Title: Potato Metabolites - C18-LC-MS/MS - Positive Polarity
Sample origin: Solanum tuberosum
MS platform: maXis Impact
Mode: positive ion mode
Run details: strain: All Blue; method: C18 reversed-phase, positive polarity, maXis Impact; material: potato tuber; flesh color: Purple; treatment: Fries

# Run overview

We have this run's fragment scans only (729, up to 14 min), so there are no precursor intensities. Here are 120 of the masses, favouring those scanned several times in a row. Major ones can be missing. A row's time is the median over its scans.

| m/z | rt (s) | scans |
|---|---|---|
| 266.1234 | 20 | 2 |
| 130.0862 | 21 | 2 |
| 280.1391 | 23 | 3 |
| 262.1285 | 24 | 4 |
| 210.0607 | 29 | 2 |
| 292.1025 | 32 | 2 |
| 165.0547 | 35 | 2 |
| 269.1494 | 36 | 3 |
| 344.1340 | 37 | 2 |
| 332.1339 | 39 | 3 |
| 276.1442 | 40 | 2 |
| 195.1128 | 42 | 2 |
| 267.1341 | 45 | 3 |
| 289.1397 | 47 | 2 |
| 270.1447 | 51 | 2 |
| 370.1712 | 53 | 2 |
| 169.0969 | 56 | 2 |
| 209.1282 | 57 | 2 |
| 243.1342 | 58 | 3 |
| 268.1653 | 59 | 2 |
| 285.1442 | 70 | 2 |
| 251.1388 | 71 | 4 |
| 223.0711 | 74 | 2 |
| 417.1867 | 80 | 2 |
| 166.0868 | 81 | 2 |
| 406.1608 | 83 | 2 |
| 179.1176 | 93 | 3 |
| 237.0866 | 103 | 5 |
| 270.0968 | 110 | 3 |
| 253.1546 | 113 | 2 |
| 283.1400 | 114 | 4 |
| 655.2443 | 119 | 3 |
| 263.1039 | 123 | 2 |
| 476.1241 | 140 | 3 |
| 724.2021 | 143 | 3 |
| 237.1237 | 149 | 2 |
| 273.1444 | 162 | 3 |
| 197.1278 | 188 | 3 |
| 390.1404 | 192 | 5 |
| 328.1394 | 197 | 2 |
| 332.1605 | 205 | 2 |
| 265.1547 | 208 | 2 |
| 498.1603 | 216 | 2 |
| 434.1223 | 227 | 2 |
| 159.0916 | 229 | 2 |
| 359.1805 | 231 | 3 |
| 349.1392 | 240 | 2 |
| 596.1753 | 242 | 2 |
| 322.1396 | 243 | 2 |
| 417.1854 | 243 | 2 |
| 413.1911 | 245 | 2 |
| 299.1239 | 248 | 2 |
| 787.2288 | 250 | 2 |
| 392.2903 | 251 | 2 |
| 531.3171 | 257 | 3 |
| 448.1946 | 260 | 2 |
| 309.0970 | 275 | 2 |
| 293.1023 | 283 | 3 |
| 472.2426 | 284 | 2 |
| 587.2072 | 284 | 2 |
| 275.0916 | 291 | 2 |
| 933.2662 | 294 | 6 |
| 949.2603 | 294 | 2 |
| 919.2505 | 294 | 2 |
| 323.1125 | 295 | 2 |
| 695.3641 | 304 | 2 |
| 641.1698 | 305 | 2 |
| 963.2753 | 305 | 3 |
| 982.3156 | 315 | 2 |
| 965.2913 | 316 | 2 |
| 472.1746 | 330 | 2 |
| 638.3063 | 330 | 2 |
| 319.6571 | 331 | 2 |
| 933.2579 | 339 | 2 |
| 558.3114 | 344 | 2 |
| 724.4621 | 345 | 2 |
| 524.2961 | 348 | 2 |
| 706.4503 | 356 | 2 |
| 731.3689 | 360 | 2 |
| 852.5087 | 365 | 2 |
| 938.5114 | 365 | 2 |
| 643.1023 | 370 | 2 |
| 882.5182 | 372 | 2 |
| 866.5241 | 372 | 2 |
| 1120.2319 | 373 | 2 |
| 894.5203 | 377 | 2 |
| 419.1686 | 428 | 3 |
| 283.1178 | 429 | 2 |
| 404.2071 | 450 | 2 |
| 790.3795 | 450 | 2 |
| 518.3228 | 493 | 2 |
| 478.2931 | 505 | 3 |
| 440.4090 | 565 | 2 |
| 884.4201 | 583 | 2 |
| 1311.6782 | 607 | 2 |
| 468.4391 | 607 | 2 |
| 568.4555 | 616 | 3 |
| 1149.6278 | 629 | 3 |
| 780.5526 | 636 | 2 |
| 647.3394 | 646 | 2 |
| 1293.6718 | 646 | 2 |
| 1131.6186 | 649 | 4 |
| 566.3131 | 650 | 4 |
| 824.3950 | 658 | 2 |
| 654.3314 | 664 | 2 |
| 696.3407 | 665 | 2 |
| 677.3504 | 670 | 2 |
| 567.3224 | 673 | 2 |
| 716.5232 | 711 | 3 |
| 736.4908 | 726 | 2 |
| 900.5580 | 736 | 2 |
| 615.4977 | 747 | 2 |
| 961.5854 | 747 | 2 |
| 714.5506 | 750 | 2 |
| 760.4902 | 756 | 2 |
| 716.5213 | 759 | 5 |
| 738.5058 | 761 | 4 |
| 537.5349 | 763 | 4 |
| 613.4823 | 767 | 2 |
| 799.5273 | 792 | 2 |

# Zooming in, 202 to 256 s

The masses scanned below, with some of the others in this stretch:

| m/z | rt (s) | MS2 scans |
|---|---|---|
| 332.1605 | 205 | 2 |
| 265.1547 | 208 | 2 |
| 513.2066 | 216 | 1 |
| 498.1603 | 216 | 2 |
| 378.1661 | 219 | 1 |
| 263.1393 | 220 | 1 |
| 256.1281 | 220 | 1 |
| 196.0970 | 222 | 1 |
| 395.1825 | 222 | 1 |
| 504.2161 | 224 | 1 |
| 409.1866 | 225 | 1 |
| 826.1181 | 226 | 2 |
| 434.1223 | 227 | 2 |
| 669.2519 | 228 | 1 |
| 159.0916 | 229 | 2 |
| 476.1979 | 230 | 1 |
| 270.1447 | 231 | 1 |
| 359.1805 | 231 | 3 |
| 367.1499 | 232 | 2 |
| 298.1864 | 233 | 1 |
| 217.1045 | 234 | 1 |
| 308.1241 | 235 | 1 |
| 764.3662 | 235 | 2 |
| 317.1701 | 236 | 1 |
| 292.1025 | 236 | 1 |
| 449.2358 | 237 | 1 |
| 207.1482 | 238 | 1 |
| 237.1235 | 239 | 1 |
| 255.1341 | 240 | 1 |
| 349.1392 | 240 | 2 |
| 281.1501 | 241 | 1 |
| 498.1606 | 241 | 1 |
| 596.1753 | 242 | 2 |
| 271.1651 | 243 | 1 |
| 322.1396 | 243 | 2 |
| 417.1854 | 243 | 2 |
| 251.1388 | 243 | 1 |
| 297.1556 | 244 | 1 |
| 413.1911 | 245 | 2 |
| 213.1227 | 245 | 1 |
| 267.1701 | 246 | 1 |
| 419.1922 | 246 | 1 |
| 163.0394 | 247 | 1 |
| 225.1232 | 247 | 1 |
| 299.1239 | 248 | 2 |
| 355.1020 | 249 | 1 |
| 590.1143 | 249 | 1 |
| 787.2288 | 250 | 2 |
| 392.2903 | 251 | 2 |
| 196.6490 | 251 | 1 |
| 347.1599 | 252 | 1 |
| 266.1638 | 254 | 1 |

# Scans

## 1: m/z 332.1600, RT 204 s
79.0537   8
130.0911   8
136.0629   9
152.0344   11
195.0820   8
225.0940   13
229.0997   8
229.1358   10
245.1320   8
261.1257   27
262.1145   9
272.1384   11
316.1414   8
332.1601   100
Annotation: Neutral losses: C2H4O2 to 272.1384. By mass alone: 79.0537 C6H7+. No formula scored well. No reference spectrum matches.

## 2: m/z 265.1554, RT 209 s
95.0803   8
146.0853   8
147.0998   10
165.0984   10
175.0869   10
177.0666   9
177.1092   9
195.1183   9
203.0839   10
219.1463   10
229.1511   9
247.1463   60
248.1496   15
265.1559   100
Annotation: Tentative composition C14H21N2O3+. A better scan would help confirm this.

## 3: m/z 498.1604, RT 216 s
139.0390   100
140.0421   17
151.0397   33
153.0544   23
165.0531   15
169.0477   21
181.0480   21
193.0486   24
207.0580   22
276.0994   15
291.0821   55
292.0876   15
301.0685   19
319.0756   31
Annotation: Composition C22H28NO12+; not identified further.

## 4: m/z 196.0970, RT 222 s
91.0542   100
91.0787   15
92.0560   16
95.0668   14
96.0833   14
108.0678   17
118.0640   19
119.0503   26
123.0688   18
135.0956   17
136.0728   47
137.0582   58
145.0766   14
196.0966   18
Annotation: C10H14NO3+; most likely C10H13NO3 as [M+H]+. No structure assigned. Some main peaks are unassigned, so the spectrum may be mixed.

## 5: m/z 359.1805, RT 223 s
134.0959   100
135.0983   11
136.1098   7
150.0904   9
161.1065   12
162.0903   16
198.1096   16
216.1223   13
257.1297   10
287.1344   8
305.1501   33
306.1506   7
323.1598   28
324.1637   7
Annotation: C16H27N2O7+; most likely C16H26N2O7 as [M+H]+. No structure assigned. Confidence 0.81.
Assigned peaks: 323.1598: C16H23N2O5+ loss of 2 H2O; 305.1501: C16H21N2O4+ loss of 3 H2O; 257.1297: C15H17N2O2+; 216.1223: C10H18NO4+ loss of C6H9NO3; 162.0903: C10H12NO+ loss of C6H15NO6; 161.1065: C10H13N2+ loss of C6H14O7; 150.0904: C9H12NO+; 134.0959: C9H12N+
Possible structures for C16H26N2O7 [M+H]+ (probability): O=Cc1ccc(CO)n1CCCCNCC(=O)C(O)C(O)C(O)CO (in silico) (15%); something else (85%)

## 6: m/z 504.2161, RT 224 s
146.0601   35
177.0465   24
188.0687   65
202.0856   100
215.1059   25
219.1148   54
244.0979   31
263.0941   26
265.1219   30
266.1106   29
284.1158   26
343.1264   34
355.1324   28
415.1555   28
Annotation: Formula candidates: C25H34N3O6S+ 0.20. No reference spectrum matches.

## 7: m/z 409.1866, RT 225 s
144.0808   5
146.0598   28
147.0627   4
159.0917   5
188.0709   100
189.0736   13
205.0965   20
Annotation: Composition C22H25N4O4+; not identified further. Confidence 0.99.
Assigned peaks: 205.0965: C11H13N2O2+; 188.0709: C11H10NO2+; 159.0917: C10H11N2+; 146.0598: C9H8NO+; 144.0808: C10H10N+

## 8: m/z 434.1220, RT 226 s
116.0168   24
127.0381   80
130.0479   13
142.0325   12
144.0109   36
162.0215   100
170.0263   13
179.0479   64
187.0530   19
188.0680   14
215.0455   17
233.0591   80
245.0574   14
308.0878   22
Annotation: C16H24N3O9S+; most likely C16H23N3O9S as [M+H]+. No structure assigned. Confidence 0.95.
Assigned peaks: 308.0878: C13H14N3O6+; 245.0574: C9H13N2O4S+ loss of C7H11NO5; 215.0455: C11H7N2O3+; 170.0263: C7H8NO2S+; 162.0215: C5H8NO3S+; 144.0109: C5H6NO2S+; 142.0325: C6H8NOS+; 127.0381: C6H7O3+; 116.0168: C4H6NOS+

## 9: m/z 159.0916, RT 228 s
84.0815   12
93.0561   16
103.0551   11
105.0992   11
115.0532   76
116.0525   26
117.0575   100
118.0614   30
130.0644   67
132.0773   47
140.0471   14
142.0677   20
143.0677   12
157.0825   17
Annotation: Composition C10H11N2+; not identified further. Confidence 1.00.
Assigned peaks: 130.0644: C9H8N+ loss of CH3N; 117.0575: C8H7N+•; 115.0532: C9H7+ loss of CH4N2; 103.0551: C8H7+ loss of C2H4N2; 93.0561: C6H7N+•

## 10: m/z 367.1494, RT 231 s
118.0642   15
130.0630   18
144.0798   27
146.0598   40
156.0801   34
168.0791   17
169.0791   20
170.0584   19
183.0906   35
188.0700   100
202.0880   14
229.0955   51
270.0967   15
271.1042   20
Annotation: Tentatively 1-beta-D-Glucopyranosyl-L-tryptophan, NC(Cc1cn(C2OC(CO)C(O)C(O)C2O)c2ccccc12)C(=O)O or a related isomer (C17H22N2O7, [M+H]+). Confidence 0.50.
Assigned peaks: 271.1042: C12H17NO6+•; 270.0967: C12H16NO6+ loss of C5H7NO; 229.0955: C13H13N2O2+ loss of C4H10O5; 188.0700: C11H10NO2+ loss of C6H13NO5; 183.0906: C12H11N2+ loss of C5H12O7; 170.0584: C8H10O4+•; 168.0791: C9H12O3+•; 156.0801: C11H10N+; 146.0598: C9H8NO+; 144.0798: C10H10N+; 118.0642: C8H8N+
Possible structures for C17H22N2O7 [M+H]+ (probability): 1-beta-D-Glucopyranosyl-L-tryptophan, NC(Cc1cn(C2OC(CO)C(O)C(O)C2O)c2ccccc12)C(=O)O (18%); O=CC(NC(Cc1c[nH]c2ccccc12)C(=O)O)C(O)C(O)C(O)CO (in silico) (4%); something else (78%)

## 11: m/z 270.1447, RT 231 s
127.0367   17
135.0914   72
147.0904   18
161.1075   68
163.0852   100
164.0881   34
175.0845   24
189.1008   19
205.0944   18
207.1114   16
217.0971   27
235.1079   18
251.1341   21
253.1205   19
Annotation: Tentative composition C12H20N3O4+. Confidence 0.61.
Assigned peaks: 235.1079: C12H15N2O3+ loss of H2O + NH3; 217.0971: C12H13N2O2+ loss of 2 H2O + NH3; 207.1114: C11H15N2O2+ loss of CH5NO2; 189.1008: C11H13N2O+; 163.0852: C9H11N2O+ loss of C3H9NO3; 161.1075: C10H13N2+ loss of C2H7NO4; 147.0904: C9H11N2+ loss of C3H9NO4; 135.0914: C8H11N2+ loss of C4H9NO4; 127.0367: C4H5N3O2+•

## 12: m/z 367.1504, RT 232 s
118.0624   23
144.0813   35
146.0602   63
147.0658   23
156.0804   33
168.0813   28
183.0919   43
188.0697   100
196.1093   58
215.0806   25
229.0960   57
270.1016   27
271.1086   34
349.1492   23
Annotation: C17H23N2O7+; most likely C17H22N2O7 as [M+H]+. No structure assigned. Confidence 0.83.
Assigned peaks: 271.1086: C15H15N2O3+; 270.1016: C15H14N2O3+•; 229.0960: C13H13N2O2+ loss of C4H10O5; 215.0806: C12H11N2O2+ loss of C5H12O5; 196.1093: C11H16O3+•; 188.0697: C11H10NO2+ loss of C6H13NO5; 183.0919: C12H11N2+ loss of C5H12O7; 168.0813: C12H10N+ loss of C5H13NO7; 156.0804: C11H10N+; 146.0602: C9H8NO+; 144.0813: C10H10N+
Possible structures for C17H22N2O7 [M+H]+ (probability): 1-beta-D-Glucopyranosyl-L-tryptophan, NC(Cc1cn(C2OC(CO)C(O)C(O)C2O)c2ccccc12)C(=O)O (35%); something else (65%)

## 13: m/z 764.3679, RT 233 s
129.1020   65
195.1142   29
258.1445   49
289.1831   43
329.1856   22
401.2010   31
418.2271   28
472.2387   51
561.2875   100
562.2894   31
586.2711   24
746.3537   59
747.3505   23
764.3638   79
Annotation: Tentatively CC(=O)NC1C(O)OC(CO)C(O)C1OC(C)C(=O)NC(C)C(=O)NC(CCC(=O)NC(CCCCN)C(=O)NC(C)C(=O)NC(C)C(=O)O)C(=O)O or a related isomer (C31H53N7O15, [M+H]+). Confidence 0.52. Class: Polypeptides.
Assigned peaks: 764.3638: precursor; 746.3537: C31H52N7O14+ loss of H2O; 561.2875: C23H41N6O10+; 329.1856: C19H25N2O3+; 129.1020: C6H13N2O+
Possible structures for C31H53N7O15 [M+H]+ (probability): CC(=O)NC1C(O)OC(CO)C(O)C1OC(C)C(=O)NC(C)C(=O)NC(CCC(=O)NC(CCCCN)C(=O)NC(C)C(=O)NC(C)C(=O)O)C(=O)O (50%); something else (50%)

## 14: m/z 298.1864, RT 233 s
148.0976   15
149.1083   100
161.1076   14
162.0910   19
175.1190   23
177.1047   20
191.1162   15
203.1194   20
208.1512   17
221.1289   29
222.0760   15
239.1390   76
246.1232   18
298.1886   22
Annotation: Tentative composition C13H24N5O3+. Confidence 0.51.
Assigned peaks: 298.1886: precursor; 239.1390: C12H19N2O3+ loss of CH5N3; 221.1289: C12H17N2O2+ loss of CH7N3O; 175.1190: C6H15N4O2+ loss of C7H9NO; 162.0910: C10H12NO+ loss of C3H12N4O2; 161.1076: C10H13N2+ loss of C3H11N3O3; 149.1083: C9H13N2+ loss of C4H11N3O3; 148.0976: C6H14NO3+ loss of C7H10N4

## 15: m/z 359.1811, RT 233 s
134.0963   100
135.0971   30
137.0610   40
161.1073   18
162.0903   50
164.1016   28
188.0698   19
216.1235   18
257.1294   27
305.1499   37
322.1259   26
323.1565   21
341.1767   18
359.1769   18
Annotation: C16H27N2O7+; most likely C16H26N2O7 as [M+H]+. No structure assigned. A better scan would help confirm this. Confidence 0.76.
Assigned peaks: 305.1499: C16H21N2O4+ loss of 3 H2O; 257.1294: C15H17N2O2+; 216.1235: C10H18NO4+ loss of C6H9NO3; 188.0698: C11H10NO2+; 162.0903: C10H12NO+ loss of C6H15NO6; 161.1073: C10H13N2+ loss of C6H14O7; 134.0963: C9H12N+
Possible structures for C16H26N2O7 [M+H]+ (probability): O=Cc1ccc(CO)n1CCCCNCC(=O)C(O)C(O)C(O)CO (in silico) (12%); something else (88%)

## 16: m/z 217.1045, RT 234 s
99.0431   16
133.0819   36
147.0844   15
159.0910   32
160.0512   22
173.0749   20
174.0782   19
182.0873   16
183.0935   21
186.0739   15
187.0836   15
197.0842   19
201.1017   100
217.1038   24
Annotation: No formula scored well. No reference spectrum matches.

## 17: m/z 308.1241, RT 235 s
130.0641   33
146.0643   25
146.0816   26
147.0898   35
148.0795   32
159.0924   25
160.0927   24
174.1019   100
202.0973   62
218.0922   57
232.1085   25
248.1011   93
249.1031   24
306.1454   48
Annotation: Tentative composition C14H18N3O5+. Confidence 0.57.
Assigned peaks: 248.1011: C12H14N3O3+ loss of C2H4O2; 232.1085: C12H14N3O2+ loss of C2H4O3; 218.0922: C11H12N3O2+ loss of C3H6O3; 202.0973: C11H12N3O+ loss of C3H6O4; 174.1019: C10H12N3+ loss of C4H6O5; 159.0924: C10H11N2+ loss of C4H7NO5; 146.0816: C6H12NO3+ loss of C8H6N2O2; 130.0641: C9H8N+ loss of C5H10N2O5

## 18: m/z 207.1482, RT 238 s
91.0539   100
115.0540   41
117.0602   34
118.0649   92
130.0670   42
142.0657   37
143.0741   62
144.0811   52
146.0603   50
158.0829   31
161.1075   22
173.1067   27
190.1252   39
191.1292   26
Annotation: C12H19N2O+; most likely C12H18N2O as [M+H]+. No structure assigned. Confidence 0.94.
Assigned peaks: 191.1292: C12H17NO+•; 173.1067: C11H13N2+; 161.1075: C10H13N2+ loss of C2H6O; 144.0811: C10H10N+; 118.0649: C8H8N+ loss of C4H11NO; 115.0540: C9H7+; 91.0539: C7H7+ loss of C5H12N2O

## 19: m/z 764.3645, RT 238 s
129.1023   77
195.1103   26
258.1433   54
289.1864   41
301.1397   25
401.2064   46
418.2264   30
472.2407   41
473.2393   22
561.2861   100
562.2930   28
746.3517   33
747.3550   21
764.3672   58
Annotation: C31H54N7O15+; most likely C31H53N7O15 as [M+H]+. No structure assigned. Confidence 0.98.
Assigned peaks: 764.3672: precursor; 746.3517: C31H52N7O14+ loss of H2O; 473.2393: C23H37O10+; 289.1864: C12H25N4O4+; 129.1023: C6H13N2O+
Possible structures for C31H53N7O15 [M+H]+ (probability): CC(=O)NC1C(O)OC(CO)C(O)C1OC(C)C(=O)NC(C)C(=O)NC(CCC(=O)NC(CCCCN)C(=O)NC(C)C(=O)NC(C)C(=O)O)C(=O)O (51%); something else (49%)

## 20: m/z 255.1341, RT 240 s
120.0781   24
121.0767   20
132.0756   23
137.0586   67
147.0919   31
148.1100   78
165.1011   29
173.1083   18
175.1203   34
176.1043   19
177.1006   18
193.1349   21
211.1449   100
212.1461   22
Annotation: Composition C12H19N2O4+; not identified further. This ion alone may not settle the call. Confidence 0.91.
Assigned peaks: 211.1449: C11H19N2O2+ loss of CO2; 173.1083: C11H13N2+; 165.1011: C9H13N2O+ loss of C3H6O3; 147.0919: C9H11N2+ loss of C3H8O4; 137.0586: C8H9O2+ loss of C4H10N2O2; 121.0767: C7H9N2+ loss of C5H10O4

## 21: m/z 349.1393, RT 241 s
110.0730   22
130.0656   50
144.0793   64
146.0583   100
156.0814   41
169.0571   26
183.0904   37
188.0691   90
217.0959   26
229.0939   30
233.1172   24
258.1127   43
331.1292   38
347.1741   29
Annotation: C17H21N2O6+; most likely C17H20N2O6 as [M+H]+. No structure assigned. Confidence 0.84.
Assigned peaks: 331.1292: C17H19N2O5+ loss of H2O; 258.1127: C15H16NO3+ loss of C2H5NO3; 233.1172: C14H17O3+ loss of C3H4N2O3; 229.0939: C10H15NO5+•; 217.0959: C12H13N2O2+ loss of C5H8O4; 188.0691: C11H10NO2+ loss of C6H11NO4; 183.0904: C12H11N2+ loss of C5H10O6; 156.0814: C11H10N+ loss of C6H11NO6; 144.0793: C10H10N+; 130.0656: C9H8N+
Possible structures (probability): O=C(O)CCCC(NC(Cc1c[nH]c2ccccc12)C(=O)O)C(=O)O as [M+H]+ (22%); CC(=O)OC(C)C(NC(Cc1c[nH]c2ccccc12)C(=O)O)C(=O)O as [M+H]+ (5%); Tryptophan 2-C-mannoside, NC(Cc1c(C2OC(CO)C(O)C(O)C2O)[nH]c2ccccc12)C(=O)O as [M+H-H2O]+ (3%); something else (70%)

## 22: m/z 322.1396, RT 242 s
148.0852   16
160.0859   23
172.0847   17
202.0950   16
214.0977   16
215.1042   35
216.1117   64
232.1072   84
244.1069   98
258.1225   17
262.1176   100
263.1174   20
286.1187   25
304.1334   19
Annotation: C15H20N3O5+; most likely C15H19N3O5 as [M+H]+. No structure assigned. Confidence 0.97.
Assigned peaks: 286.1187: C15H16N3O3+ loss of 2 H2O; 262.1176: C13H16N3O3+ loss of C2H4O2; 258.1225: C14H16N3O2+ loss of CH2O2 + H2O; 244.1069: C13H14N3O2+ loss of C2H6O3; 232.1072: C12H14N3O2+ loss of C3H6O3; 216.1117: C12H14N3O+ loss of C3H6O4; 215.1042: C12H13N3O+•; 214.0977: C12H12N3O+ loss of C3H8O4; 160.0859: C9H10N3+ loss of C6H10O5

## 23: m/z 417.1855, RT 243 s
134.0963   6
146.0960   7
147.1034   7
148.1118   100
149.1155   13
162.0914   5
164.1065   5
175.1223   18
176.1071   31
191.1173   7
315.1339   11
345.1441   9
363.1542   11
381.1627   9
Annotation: Neutral losses: 3 H2O to 363.1542. By mass alone: 148.1118 C10H14N+, 146.0960 C10H12N+, 134.0963 C9H12N+. Formula candidates: C22H29N2O4S+ 0.12; C18H29N2O9+ 0.10. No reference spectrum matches.

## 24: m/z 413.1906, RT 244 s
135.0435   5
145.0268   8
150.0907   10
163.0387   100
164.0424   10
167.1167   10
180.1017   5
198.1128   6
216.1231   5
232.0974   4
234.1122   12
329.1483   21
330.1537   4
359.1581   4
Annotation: C19H29N2O8+; most likely C19H28N2O8 as [M+H]+. No structure assigned. Confidence 0.95. Class: Cinnamic acids and derivatives.
Assigned peaks: 359.1581: C19H23N2O5+ loss of 3 H2O; 329.1483: C18H21N2O4+; 234.1122: C13H16NO3+ loss of C6H13NO5; 216.1231: C10H18NO4+ loss of C9H11NO4; 198.1128: C10H16NO3+; 180.1017: C10H14NO2+; 167.1167: C9H15N2O+; 163.0387: C9H7O3+; 150.0907: C9H12NO+; 135.0435: C8H7O2+
Possible structures for C19H28N2O8 [M+H]+ (probability): O=C(C=Cc1ccc(O)c(O)c1)NCCCCNCC(=O)C(O)C(O)C(O)CO (in silico) (18%); something else (82%)

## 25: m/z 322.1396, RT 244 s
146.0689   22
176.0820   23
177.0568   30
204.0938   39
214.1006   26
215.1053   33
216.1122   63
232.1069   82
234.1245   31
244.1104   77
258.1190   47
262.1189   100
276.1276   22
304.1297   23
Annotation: C15H20N3O5+; most likely C15H19N3O5 as [M+H]+. No structure assigned. Confidence 0.83.
Assigned peaks: 304.1297: C15H18N3O4+ loss of H2O; 262.1189: C13H16N3O3+ loss of C2H4O2; 258.1190: C11H18N2O5+•; 234.1245: C12H16N3O2+ loss of C3H4O3; 232.1069: C12H14N3O2+ loss of C3H6O3; 216.1122: C12H14N3O+ loss of C3H6O4; 177.0568: C13H7N+•; 176.0820: C9H10N3O+ loss of C6H10O4

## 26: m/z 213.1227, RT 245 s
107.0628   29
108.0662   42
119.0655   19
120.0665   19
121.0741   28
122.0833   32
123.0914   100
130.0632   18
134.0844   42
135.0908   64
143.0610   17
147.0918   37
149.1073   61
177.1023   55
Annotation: C10H17N2O3+; most likely C10H16N2O3 as [M+H]+. No structure assigned. Confidence 0.72.
Assigned peaks: 177.1023: C10H13N2O+ loss of 2 H2O; 149.1073: C9H13N2+ loss of CH2O2 + H2O; 147.0918: C9H11N2+; 143.0610: C9H7N2+; 135.0908: C8H11N2+ loss of C2H6O3; 134.0844: C8H10N2+•; 123.0914: C7H11N2+ loss of C3H6O3; 122.0833: C7H10N2+•; 120.0665: C4H10NO3+ loss of C6H7N; 108.0662: C3H10NO3+ loss of C7H7N
Possible structures for C10H16N2O3 [M+H]+ (probability): CCc1nc(C(O)CO)cnc1CCO (in silico) (11%); something else (89%)

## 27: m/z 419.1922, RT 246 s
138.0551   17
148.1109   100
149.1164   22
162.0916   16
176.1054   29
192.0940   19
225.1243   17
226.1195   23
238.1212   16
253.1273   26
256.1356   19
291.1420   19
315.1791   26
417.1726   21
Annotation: No formula scored well. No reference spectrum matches.

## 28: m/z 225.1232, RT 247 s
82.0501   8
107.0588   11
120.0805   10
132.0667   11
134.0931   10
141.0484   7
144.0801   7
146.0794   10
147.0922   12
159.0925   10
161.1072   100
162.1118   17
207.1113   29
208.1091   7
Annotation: Composition C11H17N2O3+; not identified further. Confidence 1.00.
Assigned peaks: 207.1113: C11H15N2O2+ loss of H2O; 161.1072: C10H13N2+ loss of CH2O2 + H2O; 159.0925: C10H11N2+; 147.0922: C9H11N2+ loss of C2H6O3; 144.0801: C10H10N+; 120.0805: C8H10N+ loss of C3H7NO3

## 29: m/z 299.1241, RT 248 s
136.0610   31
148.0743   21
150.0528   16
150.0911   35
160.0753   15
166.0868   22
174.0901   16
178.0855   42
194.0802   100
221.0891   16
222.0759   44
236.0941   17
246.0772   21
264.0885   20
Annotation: Tentative composition C13H19N2O6+. Confidence 0.81.
Assigned peaks: 246.0772: C13H12NO4+ loss of 2 H2O + NH3; 222.0759: C11H12NO4+ loss of C2H7NO2; 194.0802: C10H12NO3+ loss of C3H7NO3; 178.0855: C10H12NO2+ loss of C3H7NO4; 174.0901: C11H12NO+ loss of C2H7NO5; 166.0868: C9H12NO2+ loss of C4H7NO4; 160.0753: C10H10NO+ loss of C3H9NO5; 150.0911: C9H12NO+ loss of C4H7NO5; 148.0743: C9H10NO+ loss of C4H9NO5; 136.0610: C4H10NO4+ loss of C9H9NO2

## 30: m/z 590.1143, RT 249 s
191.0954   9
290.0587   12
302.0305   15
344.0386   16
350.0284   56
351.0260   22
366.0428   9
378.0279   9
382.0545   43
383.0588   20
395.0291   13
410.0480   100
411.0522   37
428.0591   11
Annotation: Neutral losses: C6H10O5 to 428.0591, C6H12O6 to 410.0480. Formula candidates: C18H30N3O15P2+ 0.17. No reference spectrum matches.

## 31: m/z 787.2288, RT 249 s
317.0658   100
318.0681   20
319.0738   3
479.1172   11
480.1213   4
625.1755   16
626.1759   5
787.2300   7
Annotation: Composition C34H43O21+; not identified further. Confidence 1.00.
Assigned peaks: 787.2300: precursor; 625.1755: C28H33O16+ loss of C6H10O5; 479.1172: C22H23O12+; 317.0658: C16H13O7+
Possible structures (probability): COc1cc(-c2oc3cc(OC4OC(COC5OC(C)C(O)C(O)C5O)C(O)C(O)C4O)cc(O)c3c(=O)c2OC2OC(CO)C(O)C(O)C2O)ccc1O as [M+H]+ (12%); COc1cc(-c2oc3cc(OC4OC(CO)C(O)C(O)C4O)cc(O)c3c(=O)c2OC2OC(COC3OC(C)C(O)C(O)C3O)C(O)C(O)C2O)ccc1O as [M+H]+ (8%); COc1ccc(-c2oc3cc(OC4OC(CO)C(O)C(O)C4O)cc(O)c3c(=O)c2OC2OC(COC3OC(C)C(O)C(O)C3O)C(O)C(O)C2O)cc1O as [M+H]+ (7%); COc1cc(-c2[o+]c3cc(O)cc(OC4OC(CO)C(O)C(O)C4O)c3cc2OC2OC(COC3OC(C)C(O)C(O)C3O)C(O)C(O)C2O)cc(O)c1O as [M]+ (7%); something else (66%)

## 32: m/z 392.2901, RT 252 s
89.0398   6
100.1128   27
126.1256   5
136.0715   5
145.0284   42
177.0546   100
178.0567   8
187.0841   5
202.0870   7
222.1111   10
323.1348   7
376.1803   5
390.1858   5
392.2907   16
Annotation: C22H38N3O3+; most likely C22H37N3O3 as [M+H]+. No structure assigned. A better scan would help confirm this. Confidence 0.91.
Assigned peaks: 392.2907: precursor; 222.1111: C12H16NO3+ loss of C10H22N2; 202.0870: C12H12NO2+; 177.0546: C10H9O3+; 145.0284: C9H5O2+; 136.0715: C3H10N3O3+; 100.1128: C6H14N+
Possible structures for C22H37N3O3 [M+H]+ (probability): COc1cc(C=CC(=O)N(CCCCN(C)C)CCCCN(C)C)ccc1O (in silico) (19%); something else (81%)

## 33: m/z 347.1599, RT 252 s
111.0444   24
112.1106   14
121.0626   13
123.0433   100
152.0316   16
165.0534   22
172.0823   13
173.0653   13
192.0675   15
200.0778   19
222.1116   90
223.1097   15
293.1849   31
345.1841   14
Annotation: Tentative composition C18H23N2O5+. Confidence 0.57.
Assigned peaks: 222.1116: C12H16NO3+ loss of C6H7NO2; 200.0778: C8H12N2O4+•; 165.0534: C9H9O3+ loss of C9H14N2O2; 123.0433: C7H7O2+; 111.0444: C6H7O2+

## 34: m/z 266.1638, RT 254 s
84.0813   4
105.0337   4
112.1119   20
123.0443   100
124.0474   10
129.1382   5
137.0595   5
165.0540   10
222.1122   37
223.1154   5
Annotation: By mass alone: 129.1382 C7H17N2+, 112.1119 C7H14N+. No formula scored well. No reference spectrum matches.

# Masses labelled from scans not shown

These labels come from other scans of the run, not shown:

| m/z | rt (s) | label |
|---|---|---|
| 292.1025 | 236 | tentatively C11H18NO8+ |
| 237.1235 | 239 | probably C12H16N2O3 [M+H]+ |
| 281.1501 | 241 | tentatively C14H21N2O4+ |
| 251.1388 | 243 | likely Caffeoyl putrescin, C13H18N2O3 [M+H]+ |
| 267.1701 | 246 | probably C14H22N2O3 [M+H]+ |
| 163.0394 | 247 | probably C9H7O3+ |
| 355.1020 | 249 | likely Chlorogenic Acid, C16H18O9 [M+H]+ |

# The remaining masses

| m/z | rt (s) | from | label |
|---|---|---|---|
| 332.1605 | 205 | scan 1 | unknown |
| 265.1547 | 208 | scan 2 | tentatively C14H21N2O3+ |
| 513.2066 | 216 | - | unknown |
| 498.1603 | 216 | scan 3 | probably C22H28NO12+ |
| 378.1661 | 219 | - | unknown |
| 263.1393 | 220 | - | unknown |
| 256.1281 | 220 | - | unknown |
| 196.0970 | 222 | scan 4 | probably C10H13NO3 [M+H]+ (the spectrum may be mixed) |
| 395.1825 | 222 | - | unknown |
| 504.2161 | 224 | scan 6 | unknown |
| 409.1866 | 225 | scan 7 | C22H25N4O4+ |
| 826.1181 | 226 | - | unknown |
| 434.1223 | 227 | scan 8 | probably C16H23N3O9S [M+H]+ |
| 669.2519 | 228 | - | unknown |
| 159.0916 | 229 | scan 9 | C10H11N2+ |
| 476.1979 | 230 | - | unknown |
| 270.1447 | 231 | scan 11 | tentatively C12H20N3O4+ |
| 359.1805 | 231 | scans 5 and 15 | probably C16H26N2O7 [M+H]+ |
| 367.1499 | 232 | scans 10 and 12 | tentatively 1-beta-D-Glucopyranosyl-L-tryptophan or an isomer, C17H22N2O7 [M+H]+ |
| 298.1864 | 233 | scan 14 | tentatively C13H24N5O3+ |
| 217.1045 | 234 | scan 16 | unknown |
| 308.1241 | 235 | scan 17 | tentatively C14H18N3O5+ |
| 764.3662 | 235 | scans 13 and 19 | tentatively CC(=O)NC1C(O)OC(CO)C(O)C1OC(C)C(=O)NC(C)C(=O)NC(CCC(=O)NC(CCCCN)C(=O)NC(C)C(=O)NC(C)C(=O)O)C(=O)O or an isomer, C31H53N7O15 [M+H]+ |
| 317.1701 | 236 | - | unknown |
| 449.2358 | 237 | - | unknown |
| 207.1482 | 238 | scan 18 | probably C12H18N2O [M+H]+ |
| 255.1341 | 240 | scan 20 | probably C12H19N2O4+ |
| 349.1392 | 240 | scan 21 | probably C17H20N2O6 [M+H]+ |
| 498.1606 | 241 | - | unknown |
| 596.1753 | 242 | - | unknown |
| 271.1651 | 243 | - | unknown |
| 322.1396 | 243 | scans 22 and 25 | probably C15H19N3O5 [M+H]+ |
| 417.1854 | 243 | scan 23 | unknown |
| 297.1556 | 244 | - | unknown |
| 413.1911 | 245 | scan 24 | probably C19H28N2O8 [M+H]+ |
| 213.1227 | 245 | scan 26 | probably C10H16N2O3 [M+H]+ |
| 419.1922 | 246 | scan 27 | unknown |
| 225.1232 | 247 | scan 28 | C11H17N2O3+ |
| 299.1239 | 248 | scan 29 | tentatively C13H19N2O6+ |
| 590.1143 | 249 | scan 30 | unknown |
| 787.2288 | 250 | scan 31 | C34H43O21+ |
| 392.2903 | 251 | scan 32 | probably C22H37N3O3 [M+H]+ |
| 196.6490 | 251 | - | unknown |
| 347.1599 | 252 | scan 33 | tentatively C18H23N2O5+ |
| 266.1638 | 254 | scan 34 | unknown |